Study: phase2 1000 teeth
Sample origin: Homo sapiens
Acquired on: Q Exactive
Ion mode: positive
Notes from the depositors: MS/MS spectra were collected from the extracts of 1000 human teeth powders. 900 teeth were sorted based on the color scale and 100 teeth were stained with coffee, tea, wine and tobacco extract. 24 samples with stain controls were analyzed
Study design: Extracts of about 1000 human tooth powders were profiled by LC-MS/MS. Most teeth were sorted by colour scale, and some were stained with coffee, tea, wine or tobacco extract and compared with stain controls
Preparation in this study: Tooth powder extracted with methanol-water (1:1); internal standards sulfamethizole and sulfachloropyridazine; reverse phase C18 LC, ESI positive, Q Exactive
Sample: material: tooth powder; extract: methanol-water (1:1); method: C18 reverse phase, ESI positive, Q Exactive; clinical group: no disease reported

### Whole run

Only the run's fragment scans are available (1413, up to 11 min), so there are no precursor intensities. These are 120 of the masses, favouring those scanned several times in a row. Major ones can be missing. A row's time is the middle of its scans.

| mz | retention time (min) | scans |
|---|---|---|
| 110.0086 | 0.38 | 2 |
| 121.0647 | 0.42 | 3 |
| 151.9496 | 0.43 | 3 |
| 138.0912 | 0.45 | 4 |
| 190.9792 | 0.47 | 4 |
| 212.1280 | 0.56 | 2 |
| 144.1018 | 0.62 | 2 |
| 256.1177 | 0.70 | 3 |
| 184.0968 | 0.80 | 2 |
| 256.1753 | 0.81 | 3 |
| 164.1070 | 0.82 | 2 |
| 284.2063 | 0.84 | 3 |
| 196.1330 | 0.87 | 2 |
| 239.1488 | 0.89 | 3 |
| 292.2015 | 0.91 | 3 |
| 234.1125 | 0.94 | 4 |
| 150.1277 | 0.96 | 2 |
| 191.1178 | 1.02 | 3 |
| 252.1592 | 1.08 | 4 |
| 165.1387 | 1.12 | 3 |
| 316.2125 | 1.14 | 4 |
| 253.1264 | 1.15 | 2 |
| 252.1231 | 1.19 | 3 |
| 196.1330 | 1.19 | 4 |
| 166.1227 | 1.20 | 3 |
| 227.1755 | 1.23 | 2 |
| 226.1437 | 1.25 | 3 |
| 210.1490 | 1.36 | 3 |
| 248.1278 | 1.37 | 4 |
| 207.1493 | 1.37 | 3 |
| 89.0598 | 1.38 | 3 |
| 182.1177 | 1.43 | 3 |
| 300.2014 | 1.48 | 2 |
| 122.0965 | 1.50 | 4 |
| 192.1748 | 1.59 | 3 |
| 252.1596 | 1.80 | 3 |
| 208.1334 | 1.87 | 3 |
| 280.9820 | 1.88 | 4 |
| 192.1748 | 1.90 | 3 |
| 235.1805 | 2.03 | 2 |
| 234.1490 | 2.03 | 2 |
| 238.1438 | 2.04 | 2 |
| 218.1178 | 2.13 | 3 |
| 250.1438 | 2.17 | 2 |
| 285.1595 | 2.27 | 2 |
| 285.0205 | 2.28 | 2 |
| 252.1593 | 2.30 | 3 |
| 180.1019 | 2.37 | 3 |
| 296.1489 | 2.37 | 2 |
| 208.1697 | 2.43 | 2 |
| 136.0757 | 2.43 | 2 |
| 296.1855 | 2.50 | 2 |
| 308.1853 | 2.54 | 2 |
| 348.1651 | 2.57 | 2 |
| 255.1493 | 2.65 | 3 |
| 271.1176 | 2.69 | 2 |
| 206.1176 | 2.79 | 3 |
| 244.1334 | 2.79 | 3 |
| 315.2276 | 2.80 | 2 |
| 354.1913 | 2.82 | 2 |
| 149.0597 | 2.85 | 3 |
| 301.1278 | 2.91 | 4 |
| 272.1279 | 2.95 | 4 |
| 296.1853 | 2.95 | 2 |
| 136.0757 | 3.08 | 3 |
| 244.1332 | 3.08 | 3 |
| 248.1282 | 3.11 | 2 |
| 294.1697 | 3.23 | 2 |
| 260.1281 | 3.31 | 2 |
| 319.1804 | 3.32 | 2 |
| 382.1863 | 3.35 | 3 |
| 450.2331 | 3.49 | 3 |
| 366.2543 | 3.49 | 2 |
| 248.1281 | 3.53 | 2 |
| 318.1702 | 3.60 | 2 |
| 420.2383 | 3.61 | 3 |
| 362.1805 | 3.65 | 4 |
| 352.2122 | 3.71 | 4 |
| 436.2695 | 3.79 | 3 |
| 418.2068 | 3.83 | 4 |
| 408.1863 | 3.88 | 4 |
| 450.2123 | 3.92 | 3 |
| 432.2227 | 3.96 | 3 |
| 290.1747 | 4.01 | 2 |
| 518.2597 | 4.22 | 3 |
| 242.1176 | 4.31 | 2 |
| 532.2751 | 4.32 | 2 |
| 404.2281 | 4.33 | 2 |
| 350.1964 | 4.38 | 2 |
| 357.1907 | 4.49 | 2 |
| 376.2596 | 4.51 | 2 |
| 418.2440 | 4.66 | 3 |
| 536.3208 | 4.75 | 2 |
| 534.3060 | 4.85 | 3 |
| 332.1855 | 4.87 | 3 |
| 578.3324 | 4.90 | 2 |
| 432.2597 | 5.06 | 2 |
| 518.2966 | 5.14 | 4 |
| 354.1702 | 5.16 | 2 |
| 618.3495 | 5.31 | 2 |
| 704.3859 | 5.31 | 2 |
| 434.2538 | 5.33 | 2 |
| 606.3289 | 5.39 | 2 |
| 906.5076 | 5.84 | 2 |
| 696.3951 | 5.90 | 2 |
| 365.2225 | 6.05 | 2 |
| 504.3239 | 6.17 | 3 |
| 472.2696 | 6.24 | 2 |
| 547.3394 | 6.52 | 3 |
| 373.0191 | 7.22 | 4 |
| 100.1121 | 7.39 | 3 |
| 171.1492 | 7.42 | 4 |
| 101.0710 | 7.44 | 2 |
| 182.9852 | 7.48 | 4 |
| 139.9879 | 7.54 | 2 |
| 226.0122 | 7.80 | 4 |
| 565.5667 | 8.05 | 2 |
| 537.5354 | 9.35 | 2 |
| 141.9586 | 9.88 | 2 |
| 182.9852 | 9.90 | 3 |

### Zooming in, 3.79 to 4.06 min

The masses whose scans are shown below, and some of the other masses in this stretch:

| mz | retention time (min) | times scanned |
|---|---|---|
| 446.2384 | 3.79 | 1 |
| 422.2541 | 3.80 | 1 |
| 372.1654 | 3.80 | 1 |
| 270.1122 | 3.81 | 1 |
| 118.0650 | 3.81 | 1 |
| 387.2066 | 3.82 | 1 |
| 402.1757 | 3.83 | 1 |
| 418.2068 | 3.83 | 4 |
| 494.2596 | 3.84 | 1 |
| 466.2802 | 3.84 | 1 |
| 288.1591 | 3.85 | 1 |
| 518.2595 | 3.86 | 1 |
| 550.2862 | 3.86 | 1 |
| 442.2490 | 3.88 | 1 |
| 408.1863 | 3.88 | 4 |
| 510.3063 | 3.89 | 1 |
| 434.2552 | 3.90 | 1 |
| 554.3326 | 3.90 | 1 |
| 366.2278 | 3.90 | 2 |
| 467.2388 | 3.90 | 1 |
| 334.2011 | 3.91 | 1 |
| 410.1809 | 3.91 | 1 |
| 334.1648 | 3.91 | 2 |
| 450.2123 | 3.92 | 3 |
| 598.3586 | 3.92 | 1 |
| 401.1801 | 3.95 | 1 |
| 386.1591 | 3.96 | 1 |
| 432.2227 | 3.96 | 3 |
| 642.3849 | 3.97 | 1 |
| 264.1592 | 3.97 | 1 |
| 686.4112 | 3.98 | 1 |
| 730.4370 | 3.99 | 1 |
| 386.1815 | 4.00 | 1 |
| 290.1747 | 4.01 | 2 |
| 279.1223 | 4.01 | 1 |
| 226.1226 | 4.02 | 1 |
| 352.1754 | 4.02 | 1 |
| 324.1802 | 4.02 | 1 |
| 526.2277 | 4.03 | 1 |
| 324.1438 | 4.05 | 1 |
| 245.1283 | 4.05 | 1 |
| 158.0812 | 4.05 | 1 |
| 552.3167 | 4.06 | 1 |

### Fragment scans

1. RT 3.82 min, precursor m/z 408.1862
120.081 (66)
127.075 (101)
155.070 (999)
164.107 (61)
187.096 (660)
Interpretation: Formula C17H26O10 ([M+NH4]+), rings plus double bonds: 5. No structure assigned.
Assigned peaks:
  m/z 187.096 C9H15O4+
  m/z 164.107 C10H14NO+
  m/z 155.070 C8H11O3+
  m/z 127.075 C7H11O2+

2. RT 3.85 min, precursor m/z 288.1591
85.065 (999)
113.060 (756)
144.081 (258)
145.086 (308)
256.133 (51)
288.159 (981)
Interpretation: Ion formula C17H22NO3+; adduct and structure open.
Assigned peaks:
  m/z 288.159 C17H22NO3+ (precursor)
  m/z 256.133 C16H18NO2+ loss of CH4O
  m/z 145.086 C7H13O3+
  m/z 144.081 C10H10N+
  m/z 113.060 C6H9O2+
  m/z 85.065 C5H9O+

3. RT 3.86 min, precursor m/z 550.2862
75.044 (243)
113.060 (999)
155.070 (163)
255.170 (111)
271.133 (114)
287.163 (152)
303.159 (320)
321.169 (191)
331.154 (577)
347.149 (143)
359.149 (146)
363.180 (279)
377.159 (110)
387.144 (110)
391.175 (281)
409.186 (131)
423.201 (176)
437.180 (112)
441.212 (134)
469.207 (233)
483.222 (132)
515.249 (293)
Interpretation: Neutral losses: H2O + NH3 to 515.249. Small ions: 155.070 C8H11O3+, 113.060 C6H9O2+, 75.044 C3H7O2+. No formula scored well. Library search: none.

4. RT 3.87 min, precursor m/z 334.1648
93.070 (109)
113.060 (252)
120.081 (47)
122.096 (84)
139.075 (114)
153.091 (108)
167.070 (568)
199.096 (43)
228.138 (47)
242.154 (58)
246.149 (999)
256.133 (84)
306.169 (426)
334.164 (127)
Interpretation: Ion formula C18H24NO5+; adduct and structure open.
Assigned peaks:
  m/z 334.164 C18H24NO5+ (precursor)
  m/z 306.169 C17H24NO4+ loss of CO
  m/z 256.133 C16H18NO2+ loss of C2H6O3
  m/z 246.149 C15H20NO2+ loss of C3H4O3
  m/z 242.154 C16H20NO+ loss of C2H4O4
  m/z 228.138 C15H18NO+
  m/z 199.096 C10H15O4+
  m/z 167.070 C9H11O3+
  m/z 153.091 C9H13O2+
  m/z 139.075 C8H11O2+
  m/z 122.096 C8H12N+
  m/z 120.081 C8H10N+
  m/z 113.060 C6H9O2+
  m/z 93.070 C7H9+

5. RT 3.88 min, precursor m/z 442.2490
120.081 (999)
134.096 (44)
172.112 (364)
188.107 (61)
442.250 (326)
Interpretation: Ion formula probably C28H32N3O2+.
Assigned peaks:
  m/z 442.250 C28H32N3O2+ (precursor)
  m/z 188.107 C12H14NO+
  m/z 172.112 C12H14N+
  m/z 134.096 C9H12N+
  m/z 120.081 C8H10N+

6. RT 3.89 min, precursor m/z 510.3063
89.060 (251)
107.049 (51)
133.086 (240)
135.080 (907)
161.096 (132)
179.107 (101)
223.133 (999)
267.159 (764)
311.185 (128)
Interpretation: Ion formula C27H44NO8+; adduct and structure open.
Assigned peaks:
  m/z 311.185 C17H27O5+
  m/z 267.159 C15H23O4+
  m/z 223.133 C13H19O3+
  m/z 179.107 C11H15O2+
  m/z 161.096 C11H13O+
  m/z 135.080 C9H11O+
  m/z 107.049 C7H7O+

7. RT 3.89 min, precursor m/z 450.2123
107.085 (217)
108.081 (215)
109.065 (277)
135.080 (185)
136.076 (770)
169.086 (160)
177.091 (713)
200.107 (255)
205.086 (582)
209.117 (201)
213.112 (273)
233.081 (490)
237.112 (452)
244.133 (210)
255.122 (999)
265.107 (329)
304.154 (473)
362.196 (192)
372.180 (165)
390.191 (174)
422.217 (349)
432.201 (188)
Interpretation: Ion formula C23H32NO8+; adduct and structure open.
Assigned peaks:
  m/z 432.201 C23H30NO7+ loss of H2O
  m/z 422.217 C22H32NO7+ loss of CO
  m/z 390.191 C21H28NO6+ loss of C2H4O2
  m/z 372.180 C21H26NO5+ loss of C2H6O3
  m/z 362.196 C20H28NO5+ loss of C3H4O3
  m/z 304.154 C17H22NO4+
  m/z 265.107 C14H17O5+
  m/z 255.122 C13H19O5+
  m/z 244.133 C15H18NO2+
  m/z 237.112 C13H17O4+
  m/z 233.081 C13H13O4+
  m/z 213.112 C11H17O4+
  m/z 209.117 C12H17O3+
  m/z 205.086 C12H13O3+
  m/z 200.107 C13H14NO+
  m/z 177.091 C11H13O2+
  m/z 169.086 C9H13O3+
  m/z 136.076 C8H10NO+
  m/z 135.080 C9H11O+
  m/z 109.065 C7H9O+
  m/z 108.081 C7H10N+
  m/z 107.085 C8H11+

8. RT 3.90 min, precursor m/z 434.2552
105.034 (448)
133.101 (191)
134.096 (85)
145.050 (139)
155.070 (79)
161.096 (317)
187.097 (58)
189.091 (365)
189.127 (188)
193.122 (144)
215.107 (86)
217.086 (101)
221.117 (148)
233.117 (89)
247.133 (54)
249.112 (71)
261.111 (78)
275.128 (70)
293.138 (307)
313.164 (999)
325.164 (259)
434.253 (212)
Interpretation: Small ions: 155.070 C8H11O3+, 145.050 C6H9O4+, 134.096 C9H12N+, 133.101 C10H13+. Formula candidates: C24H36NO6+ 0.33. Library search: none.

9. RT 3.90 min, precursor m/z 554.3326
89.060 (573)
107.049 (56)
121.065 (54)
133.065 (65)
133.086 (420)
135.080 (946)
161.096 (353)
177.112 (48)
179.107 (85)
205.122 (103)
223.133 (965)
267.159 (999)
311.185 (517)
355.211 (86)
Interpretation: Likely formula C29H44O9 ([M+NH4]+, ion C29H48NO9+).
Assigned peaks:
  m/z 355.211 C19H31O6+
  m/z 311.185 C17H27O5+
  m/z 267.159 C15H23O4+
  m/z 223.133 C13H19O3+
  m/z 205.122 C13H17O2+
  m/z 179.107 C11H15O2+
  m/z 177.112 C8H17O4+
  m/z 161.096 C11H13O+
  m/z 135.080 C9H11O+
  m/z 133.086 C6H13O3+
  m/z 133.065 C9H9O+
  m/z 121.065 C8H9O+
  m/z 107.049 C7H7O+
  m/z 89.060 C4H9O2+
Ranked candidates for C29H44O9 [M+NH4]+:
  CC(C)(c1ccc(OCCOCCOCCO)cc1)c1ccc(OCCOCCOCCOCCO)cc1 (in silico) (0.16)
  CC(C)(c1ccc(OCCOCCOCCO)cc1)c1ccc(OCCOCCOCCO)c(CCO)c1 (0.06)
  something else (0.78)

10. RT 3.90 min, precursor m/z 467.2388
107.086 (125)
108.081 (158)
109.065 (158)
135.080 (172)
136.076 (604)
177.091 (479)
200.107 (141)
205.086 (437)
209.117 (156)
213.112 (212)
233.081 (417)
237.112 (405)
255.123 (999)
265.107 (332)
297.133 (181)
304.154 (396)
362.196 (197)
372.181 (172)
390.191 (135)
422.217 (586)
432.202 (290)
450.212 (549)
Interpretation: Ion formula C23H35N2O8+; adduct and structure open.
Assigned peaks:
  m/z 450.212 C23H32NO8+ loss of NH3
  m/z 432.202 C23H30NO7+ loss of H2O + NH3
  m/z 422.217 C22H32NO7+ loss of CH3NO
  m/z 390.191 C21H28NO6+ loss of C2H7NO2
  m/z 372.181 C21H26NO5+
  m/z 362.196 C20H28NO5+
  m/z 304.154 C17H22NO4+
  m/z 297.133 C15H21O6+
  m/z 265.107 C14H17O5+
  m/z 255.123 C13H19O5+
  m/z 237.112 C13H17O4+
  m/z 233.081 C13H13O4+
  m/z 213.112 C11H17O4+
  m/z 209.117 C12H17O3+
  m/z 205.086 C12H13O3+
  m/z 200.107 C13H14NO+
  m/z 177.091 C11H13O2+
  m/z 136.076 C8H10NO+
  m/z 135.080 C9H11O+
  m/z 109.065 C7H9O+
  m/z 108.081 C7H10N+
  m/z 107.086 C8H11+

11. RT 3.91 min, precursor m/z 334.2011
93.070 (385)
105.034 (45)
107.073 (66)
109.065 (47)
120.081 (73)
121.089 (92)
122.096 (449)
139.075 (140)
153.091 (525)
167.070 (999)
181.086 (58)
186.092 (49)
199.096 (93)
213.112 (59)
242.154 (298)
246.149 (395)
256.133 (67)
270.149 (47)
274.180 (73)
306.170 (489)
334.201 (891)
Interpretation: Ion formula C19H28NO4+; adduct and structure open.
Assigned peaks:
  m/z 334.201 C19H28NO4+ (precursor)
  m/z 306.170 C17H24NO4+ loss of C2H4
  m/z 274.180 C17H24NO2+ loss of C2H4O2
  m/z 270.149 C17H20NO2+
  m/z 256.133 C16H18NO2+
  m/z 246.149 C15H20NO2+ loss of C4H8O2
  m/z 242.154 C16H20NO+ loss of C3H8O3
  m/z 213.112 C11H17O4+
  m/z 199.096 C10H15O4+
  m/z 186.092 C12H12NO+
  m/z 181.086 C10H13O3+
  m/z 167.070 C9H11O3+
  m/z 153.091 C9H13O2+
  m/z 139.075 C8H11O2+
  m/z 122.096 C8H12N+
  m/z 120.081 C8H10N+
  m/z 109.065 C7H9O+
  m/z 105.034 C7H5O+
  m/z 93.070 C7H9+

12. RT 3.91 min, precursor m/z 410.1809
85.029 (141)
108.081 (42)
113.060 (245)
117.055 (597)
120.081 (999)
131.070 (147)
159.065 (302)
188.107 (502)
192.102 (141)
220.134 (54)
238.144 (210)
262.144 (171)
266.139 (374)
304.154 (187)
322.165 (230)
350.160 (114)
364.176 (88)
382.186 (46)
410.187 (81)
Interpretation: Ion formula C20H28NO8+; adduct and structure open.
Assigned peaks:
  m/z 382.186 C19H28NO7+ loss of CO
  m/z 364.176 C19H26NO6+ loss of CH2O2
  m/z 350.160 C18H24NO6+ loss of C2H4O2
  m/z 322.165 C17H24NO5+ loss of C3H4O3
  m/z 304.154 C17H22NO4+
  m/z 266.139 C14H20NO4+
  m/z 262.144 C15H20NO3+
  m/z 238.144 C13H20NO3+
  m/z 220.134 C13H18NO2+
  m/z 192.102 C11H14NO2+
  m/z 188.107 C12H14NO+
  m/z 159.065 C7H11O4+
  m/z 131.070 C6H11O3+
  m/z 120.081 C8H10N+
  m/z 117.055 C5H9O3+
  m/z 113.060 C6H9O2+
  m/z 108.081 C7H10N+
  m/z 85.029 C4H5O2+

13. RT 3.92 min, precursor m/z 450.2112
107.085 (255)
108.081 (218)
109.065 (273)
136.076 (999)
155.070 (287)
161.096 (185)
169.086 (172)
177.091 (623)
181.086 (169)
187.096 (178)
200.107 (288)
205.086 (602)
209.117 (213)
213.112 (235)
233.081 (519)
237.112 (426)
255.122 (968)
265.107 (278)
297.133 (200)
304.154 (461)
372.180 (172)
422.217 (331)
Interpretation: Likely formula C23H31NO8 ([M+H]+, ion C23H32NO8+).
Assigned peaks:
  m/z 422.217 C22H32NO7+ loss of CO
  m/z 372.180 C21H26NO5+ loss of C2H6O3
  m/z 304.154 C17H22NO4+
  m/z 297.133 C15H21O6+
  m/z 265.107 C14H17O5+
  m/z 255.122 C13H19O5+
  m/z 237.112 C13H17O4+
  m/z 233.081 C13H13O4+
  m/z 213.112 C11H17O4+
  m/z 209.117 C12H17O3+
  m/z 205.086 C12H13O3+
  m/z 200.107 C13H14NO+
  m/z 187.096 C9H15O4+
  m/z 181.086 C10H13O3+
  m/z 177.091 C11H13O2+
  m/z 169.086 C9H13O3+
  m/z 161.096 C11H13O+
  m/z 155.070 C8H11O3+
  m/z 136.076 C8H10NO+
  m/z 109.065 C7H9O+
  m/z 108.081 C7H10N+
  m/z 107.085 C8H11+

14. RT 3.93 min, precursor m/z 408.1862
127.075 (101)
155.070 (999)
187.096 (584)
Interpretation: Ion C17H30NO10+; neutral C17H26O10, RDBE 5; structure open.
Assigned peaks:
  m/z 187.096 C9H15O4+
  m/z 155.070 C8H11O3+
  m/z 127.075 C7H11O2+

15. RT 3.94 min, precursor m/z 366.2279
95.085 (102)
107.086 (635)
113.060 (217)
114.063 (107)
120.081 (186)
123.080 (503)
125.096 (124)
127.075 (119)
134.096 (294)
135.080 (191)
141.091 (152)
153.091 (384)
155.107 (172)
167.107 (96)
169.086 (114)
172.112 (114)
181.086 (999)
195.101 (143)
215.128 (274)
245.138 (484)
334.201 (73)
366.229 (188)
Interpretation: Ion formula probably C20H32NO5+.
Assigned peaks:
  m/z 366.229 C20H32NO5+ (precursor)
  m/z 334.201 C19H28NO4+ loss of CH4O
  m/z 245.138 C12H21O5+
  m/z 215.128 C11H19O4+
  m/z 195.101 C11H15O3+
  m/z 181.086 C10H13O3+
  m/z 172.112 C12H14N+
  m/z 169.086 C9H13O3+
  m/z 167.107 C10H15O2+
  m/z 155.107 C9H15O2+
  m/z 153.091 C9H13O2+
  m/z 141.091 C8H13O2+
  m/z 135.080 C9H11O+
  m/z 134.096 C9H12N+
  m/z 127.075 C7H11O2+
  m/z 125.096 C8H13O+
  m/z 123.080 C8H11O+
  m/z 120.081 C8H10N+
  m/z 113.060 C6H9O2+
  m/z 107.086 C8H11+
  m/z 95.085 C7H11+

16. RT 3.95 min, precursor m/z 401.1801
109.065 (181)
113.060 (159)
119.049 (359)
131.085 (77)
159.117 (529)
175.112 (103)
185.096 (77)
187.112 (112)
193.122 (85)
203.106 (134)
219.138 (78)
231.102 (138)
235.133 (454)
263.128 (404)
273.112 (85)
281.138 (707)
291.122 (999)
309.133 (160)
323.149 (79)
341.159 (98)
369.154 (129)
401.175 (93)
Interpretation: Ion formula probably C19H29O9+.
Assigned peaks:
  m/z 369.154 C18H25O8+ loss of CH4O
  m/z 341.159 C17H25O7+ loss of C2H4O2
  m/z 323.149 C17H23O6+ loss of C2H6O3
  m/z 309.133 C16H21O6+ loss of C3H8O3
  m/z 291.122 C16H19O5+
  m/z 281.138 C15H21O5+
  m/z 273.112 C16H17O4+
  m/z 263.128 C15H19O4+
  m/z 235.133 C14H19O3+
  m/z 219.138 C14H19O2+
  m/z 203.106 C13H15O2+
  m/z 193.122 C12H17O2+
  m/z 187.112 C13H15O+
  m/z 185.096 C13H13O+
  m/z 175.112 C12H15O+
  m/z 159.117 C12H15+
  m/z 131.085 C10H11+
  m/z 119.049 C8H7O+
  m/z 113.060 C6H9O2+
  m/z 109.065 C7H9O+

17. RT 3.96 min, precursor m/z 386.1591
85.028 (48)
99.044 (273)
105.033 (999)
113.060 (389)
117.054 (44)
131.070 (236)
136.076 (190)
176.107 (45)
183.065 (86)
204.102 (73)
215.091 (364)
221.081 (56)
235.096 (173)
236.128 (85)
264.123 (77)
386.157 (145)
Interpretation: Ion formula probably C21H24NO6+.
Assigned peaks:
  m/z 386.157 C21H24NO6+ (precursor)
  m/z 264.123 C14H18NO4+
  m/z 236.128 C13H18NO3+
  m/z 235.096 C13H15O4+
  m/z 221.081 C12H13O4+
  m/z 215.091 C10H15O5+
  m/z 204.102 C12H14NO2+
  m/z 183.065 C9H11O4+
  m/z 176.107 C11H14NO+
  m/z 136.076 C8H10NO+
  m/z 131.070 C6H11O3+
  m/z 117.054 C5H9O3+
  m/z 113.060 C6H9O2+
  m/z 105.033 C7H5O+
  m/z 99.044 C5H7O2+
  m/z 85.028 C4H5O2+

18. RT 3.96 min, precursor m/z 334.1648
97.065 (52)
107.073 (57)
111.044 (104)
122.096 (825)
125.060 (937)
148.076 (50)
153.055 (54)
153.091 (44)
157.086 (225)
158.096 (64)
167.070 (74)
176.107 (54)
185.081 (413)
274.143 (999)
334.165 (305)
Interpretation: Ion formula C18H24NO5+; adduct and structure open.
Assigned peaks:
  m/z 334.165 C18H24NO5+ (precursor)
  m/z 274.143 C16H20NO3+ loss of C2H4O2
  m/z 185.081 C9H13O4+
  m/z 176.107 C11H14NO+
  m/z 167.070 C9H11O3+
  m/z 158.096 C11H12N+
  m/z 157.086 C8H13O3+
  m/z 153.091 C9H13O2+
  m/z 153.055 C8H9O3+
  m/z 148.076 C9H10NO+
  m/z 125.060 C7H9O2+
  m/z 122.096 C8H12N+
  m/z 111.044 C6H7O2+
  m/z 97.065 C6H9O+

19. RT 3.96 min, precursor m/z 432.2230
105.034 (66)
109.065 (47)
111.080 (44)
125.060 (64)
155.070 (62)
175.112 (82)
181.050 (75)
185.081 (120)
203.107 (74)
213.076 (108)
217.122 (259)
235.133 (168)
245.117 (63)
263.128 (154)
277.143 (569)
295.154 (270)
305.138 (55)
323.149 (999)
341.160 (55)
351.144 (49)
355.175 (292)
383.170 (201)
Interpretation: Likely formula C20H30O9 ([M+NH4]+, ion C20H34NO9+).
Assigned peaks:
  m/z 383.170 C19H27O8+
  m/z 355.175 C18H27O7+ loss of C2H7NO2
  m/z 351.144 C18H23O7+
  m/z 341.160 C17H25O7+ loss of C3H9NO2
  m/z 323.149 C17H23O6+
  m/z 305.138 C17H21O5+
  m/z 295.154 C16H23O5+
  m/z 235.133 C14H19O3+
  m/z 217.122 C14H17O2+
  m/z 213.076 C10H13O5+
  m/z 203.107 C13H15O2+
  m/z 185.081 C9H13O4+
  m/z 181.050 C9H9O4+
  m/z 175.112 C12H15O+
  m/z 155.070 C8H11O3+
  m/z 125.060 C7H9O2+
  m/z 111.080 C7H11O+
  m/z 109.065 C7H9O+
  m/z 105.034 C7H5O+

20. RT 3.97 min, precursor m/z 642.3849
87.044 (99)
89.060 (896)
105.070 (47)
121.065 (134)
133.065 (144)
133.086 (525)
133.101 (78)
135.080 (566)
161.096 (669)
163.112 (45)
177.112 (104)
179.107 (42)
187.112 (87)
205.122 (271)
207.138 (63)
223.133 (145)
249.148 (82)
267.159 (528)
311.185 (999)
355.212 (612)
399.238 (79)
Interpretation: Likely formula C33H52O11 ([M+NH4]+, ion C33H56NO11+).
Assigned peaks:
  m/z 399.238 C21H35O7+
  m/z 355.212 C19H31O6+
  m/z 311.185 C17H27O5+
  m/z 267.159 C15H23O4+
  m/z 249.148 C15H21O3+
  m/z 223.133 C13H19O3+
  m/z 207.138 C13H19O2+
  m/z 205.122 C13H17O2+
  m/z 187.112 C13H15O+
  m/z 179.107 C11H15O2+
  m/z 177.112 C8H17O4+
  m/z 163.112 C11H15O+
  m/z 161.096 C11H13O+
  m/z 135.080 C9H11O+
  m/z 133.101 C10H13+
  m/z 133.086 C6H13O3+
  m/z 133.065 C9H9O+
  m/z 121.065 C8H9O+
  m/z 105.070 C8H9+
  m/z 89.060 C4H9O2+
  m/z 87.044 C4H7O2+
Ranked candidates for C33H52O11 [M+NH4]+:
  CC(C)(c1ccc(OCCOCCOCCOCCO)cc1)c1ccc(OCCOCCOCCOCCOCCO)cc1 (in silico) (0.19)
  something else (0.81)

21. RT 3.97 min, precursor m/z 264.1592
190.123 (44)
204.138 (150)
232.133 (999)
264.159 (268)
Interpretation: Ion formula C15H22NO3+; adduct and structure open.
Assigned peaks:
  m/z 264.159 C15H22NO3+ (precursor)
  m/z 232.133 C14H18NO2+ loss of CH4O
  m/z 204.138 C13H18NO+ loss of C2H4O2
  m/z 190.123 C12H16NO+ loss of C3H6O2

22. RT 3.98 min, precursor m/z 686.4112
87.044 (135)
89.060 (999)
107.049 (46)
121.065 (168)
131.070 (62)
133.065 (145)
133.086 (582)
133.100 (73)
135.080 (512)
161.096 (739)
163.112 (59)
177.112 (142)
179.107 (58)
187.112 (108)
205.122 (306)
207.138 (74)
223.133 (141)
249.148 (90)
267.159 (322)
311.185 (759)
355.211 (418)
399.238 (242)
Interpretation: Likely formula C35H56O12 ([M+NH4]+, ion C35H60NO12+).
Assigned peaks:
  m/z 399.238 C21H35O7+
  m/z 355.211 C19H31O6+
  m/z 311.185 C17H27O5+
  m/z 267.159 C15H23O4+
  m/z 249.148 C15H21O3+
  m/z 223.133 C13H19O3+
  m/z 207.138 C13H19O2+
  m/z 205.122 C13H17O2+
  m/z 187.112 C13H15O+
  m/z 179.107 C11H15O2+
  m/z 177.112 C8H17O4+
  m/z 163.112 C11H15O+
  m/z 161.096 C11H13O+
  m/z 135.080 C9H11O+
  m/z 133.100 C10H13+
  m/z 133.086 C6H13O3+
  m/z 133.065 C9H9O+
  m/z 131.070 C6H11O3+
  m/z 121.065 C8H9O+
  m/z 107.049 C7H7O+
  m/z 89.060 C4H9O2+
  m/z 87.044 C4H7O2+
Ranked candidates for C35H56O12 [M+NH4]+:
  CC(C)(c1ccc(OCCOCCOCCOCCOCCO)cc1)c1ccc(OCCOCCOCCOCCOCCO)cc1 (0.18)
  CC(C)(c1ccc(OCCOCCOCCOCCO)cc1)c1ccc(OCCOCCOCCOCCOCCOCCO)cc1 (in silico) (0.07)
  something else (0.75)

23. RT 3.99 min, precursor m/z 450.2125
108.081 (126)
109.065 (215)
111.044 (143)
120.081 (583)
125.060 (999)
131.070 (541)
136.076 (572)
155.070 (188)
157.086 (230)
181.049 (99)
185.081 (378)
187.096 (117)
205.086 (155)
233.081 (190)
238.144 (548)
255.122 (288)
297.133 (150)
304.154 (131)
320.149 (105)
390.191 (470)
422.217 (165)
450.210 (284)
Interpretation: Ion formula C23H32NO8+; adduct and structure open.
Assigned peaks:
  m/z 450.210 C23H32NO8+ (precursor)
  m/z 422.217 C22H32NO7+ loss of CO
  m/z 390.191 C21H28NO6+ loss of C2H4O2
  m/z 320.149 C17H22NO5+
  m/z 304.154 C17H22NO4+
  m/z 297.133 C15H21O6+
  m/z 255.122 C13H19O5+
  m/z 238.144 C13H20NO3+
  m/z 233.081 C13H13O4+
  m/z 205.086 C12H13O3+
  m/z 187.096 C9H15O4+
  m/z 185.081 C9H13O4+
  m/z 181.049 C9H9O4+
  m/z 157.086 C8H13O3+
  m/z 155.070 C8H11O3+
  m/z 136.076 C8H10NO+
  m/z 131.070 C6H11O3+
  m/z 125.060 C7H9O2+
  m/z 120.081 C8H10N+
  m/z 111.044 C6H7O2+
  m/z 109.065 C7H9O+
  m/z 108.081 C7H10N+

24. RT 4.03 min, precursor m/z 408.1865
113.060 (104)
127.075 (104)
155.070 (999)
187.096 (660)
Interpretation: Formula only (level 4): C17H26O10, [M+NH4]+.
Assigned peaks:
  m/z 187.096 C9H15O4+
  m/z 155.070 C8H11O3+
  m/z 127.075 C7H11O2+
  m/z 113.060 C6H9O2+

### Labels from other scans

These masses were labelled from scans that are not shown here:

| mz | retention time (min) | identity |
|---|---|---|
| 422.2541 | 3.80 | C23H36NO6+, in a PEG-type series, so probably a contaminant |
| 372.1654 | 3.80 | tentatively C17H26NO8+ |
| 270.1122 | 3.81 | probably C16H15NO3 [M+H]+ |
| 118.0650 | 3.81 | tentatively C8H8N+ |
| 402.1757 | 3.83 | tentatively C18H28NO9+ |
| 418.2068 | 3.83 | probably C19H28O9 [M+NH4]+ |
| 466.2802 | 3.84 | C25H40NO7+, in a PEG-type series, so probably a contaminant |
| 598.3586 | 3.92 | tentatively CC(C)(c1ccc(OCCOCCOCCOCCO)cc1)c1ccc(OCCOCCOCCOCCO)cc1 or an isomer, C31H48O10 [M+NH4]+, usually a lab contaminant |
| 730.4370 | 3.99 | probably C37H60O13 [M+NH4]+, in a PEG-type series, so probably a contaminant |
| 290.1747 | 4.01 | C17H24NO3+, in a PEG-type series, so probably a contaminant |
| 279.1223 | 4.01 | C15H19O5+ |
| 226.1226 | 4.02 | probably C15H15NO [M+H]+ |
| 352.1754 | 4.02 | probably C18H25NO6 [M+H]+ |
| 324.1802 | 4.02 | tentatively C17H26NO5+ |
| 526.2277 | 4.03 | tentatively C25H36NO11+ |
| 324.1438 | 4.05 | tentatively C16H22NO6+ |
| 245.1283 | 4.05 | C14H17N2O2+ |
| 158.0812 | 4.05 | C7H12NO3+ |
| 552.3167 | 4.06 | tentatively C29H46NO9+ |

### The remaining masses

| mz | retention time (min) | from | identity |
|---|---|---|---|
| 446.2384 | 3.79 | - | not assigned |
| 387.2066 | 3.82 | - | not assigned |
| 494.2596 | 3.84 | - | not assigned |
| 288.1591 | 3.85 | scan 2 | C17H22NO3+ |
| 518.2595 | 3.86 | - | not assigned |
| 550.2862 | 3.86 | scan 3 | not assigned |
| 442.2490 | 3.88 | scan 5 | tentatively C28H32N3O2+ |
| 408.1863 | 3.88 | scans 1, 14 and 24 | probably C17H26O10 [M+NH4]+ |
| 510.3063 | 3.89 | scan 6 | C27H44NO8+, in a PEG-type series, so probably a contaminant |
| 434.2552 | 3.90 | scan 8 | not assigned |
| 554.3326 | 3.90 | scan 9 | probably C29H44O9 [M+NH4]+, in a PEG-type series, so probably a contaminant |
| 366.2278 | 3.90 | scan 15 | tentatively C20H32NO5+ |
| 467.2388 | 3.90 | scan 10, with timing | probably [M+NH4]+ of the molecule that gives 450.2123 (C23H31NO8) |
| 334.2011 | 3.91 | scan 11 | C19H28NO4+, in a PEG-type series, so probably a contaminant |
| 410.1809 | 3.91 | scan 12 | C20H28NO8+ |
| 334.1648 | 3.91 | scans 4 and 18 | C18H24NO5+ |
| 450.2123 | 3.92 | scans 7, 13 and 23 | probably C23H31NO8 [M+H]+ |
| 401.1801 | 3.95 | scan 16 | tentatively C19H29O9+ |
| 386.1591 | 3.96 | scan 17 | tentatively C21H24NO6+ |
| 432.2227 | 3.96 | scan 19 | probably C20H30O9 [M+NH4]+ |
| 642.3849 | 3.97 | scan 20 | probably C33H52O11 [M+NH4]+, in a PEG-type series, so probably a contaminant |
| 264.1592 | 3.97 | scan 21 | C15H22NO3+ |
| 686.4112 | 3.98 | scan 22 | probably C35H56O12 [M+NH4]+, in a PEG-type series, so probably a contaminant |
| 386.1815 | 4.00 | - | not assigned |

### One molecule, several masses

- At 3.92 min, 2 masses probably come from one molecule, C23H31NO8: 450.2123 [M+H]+ and 467.2388 [M+NH4]+.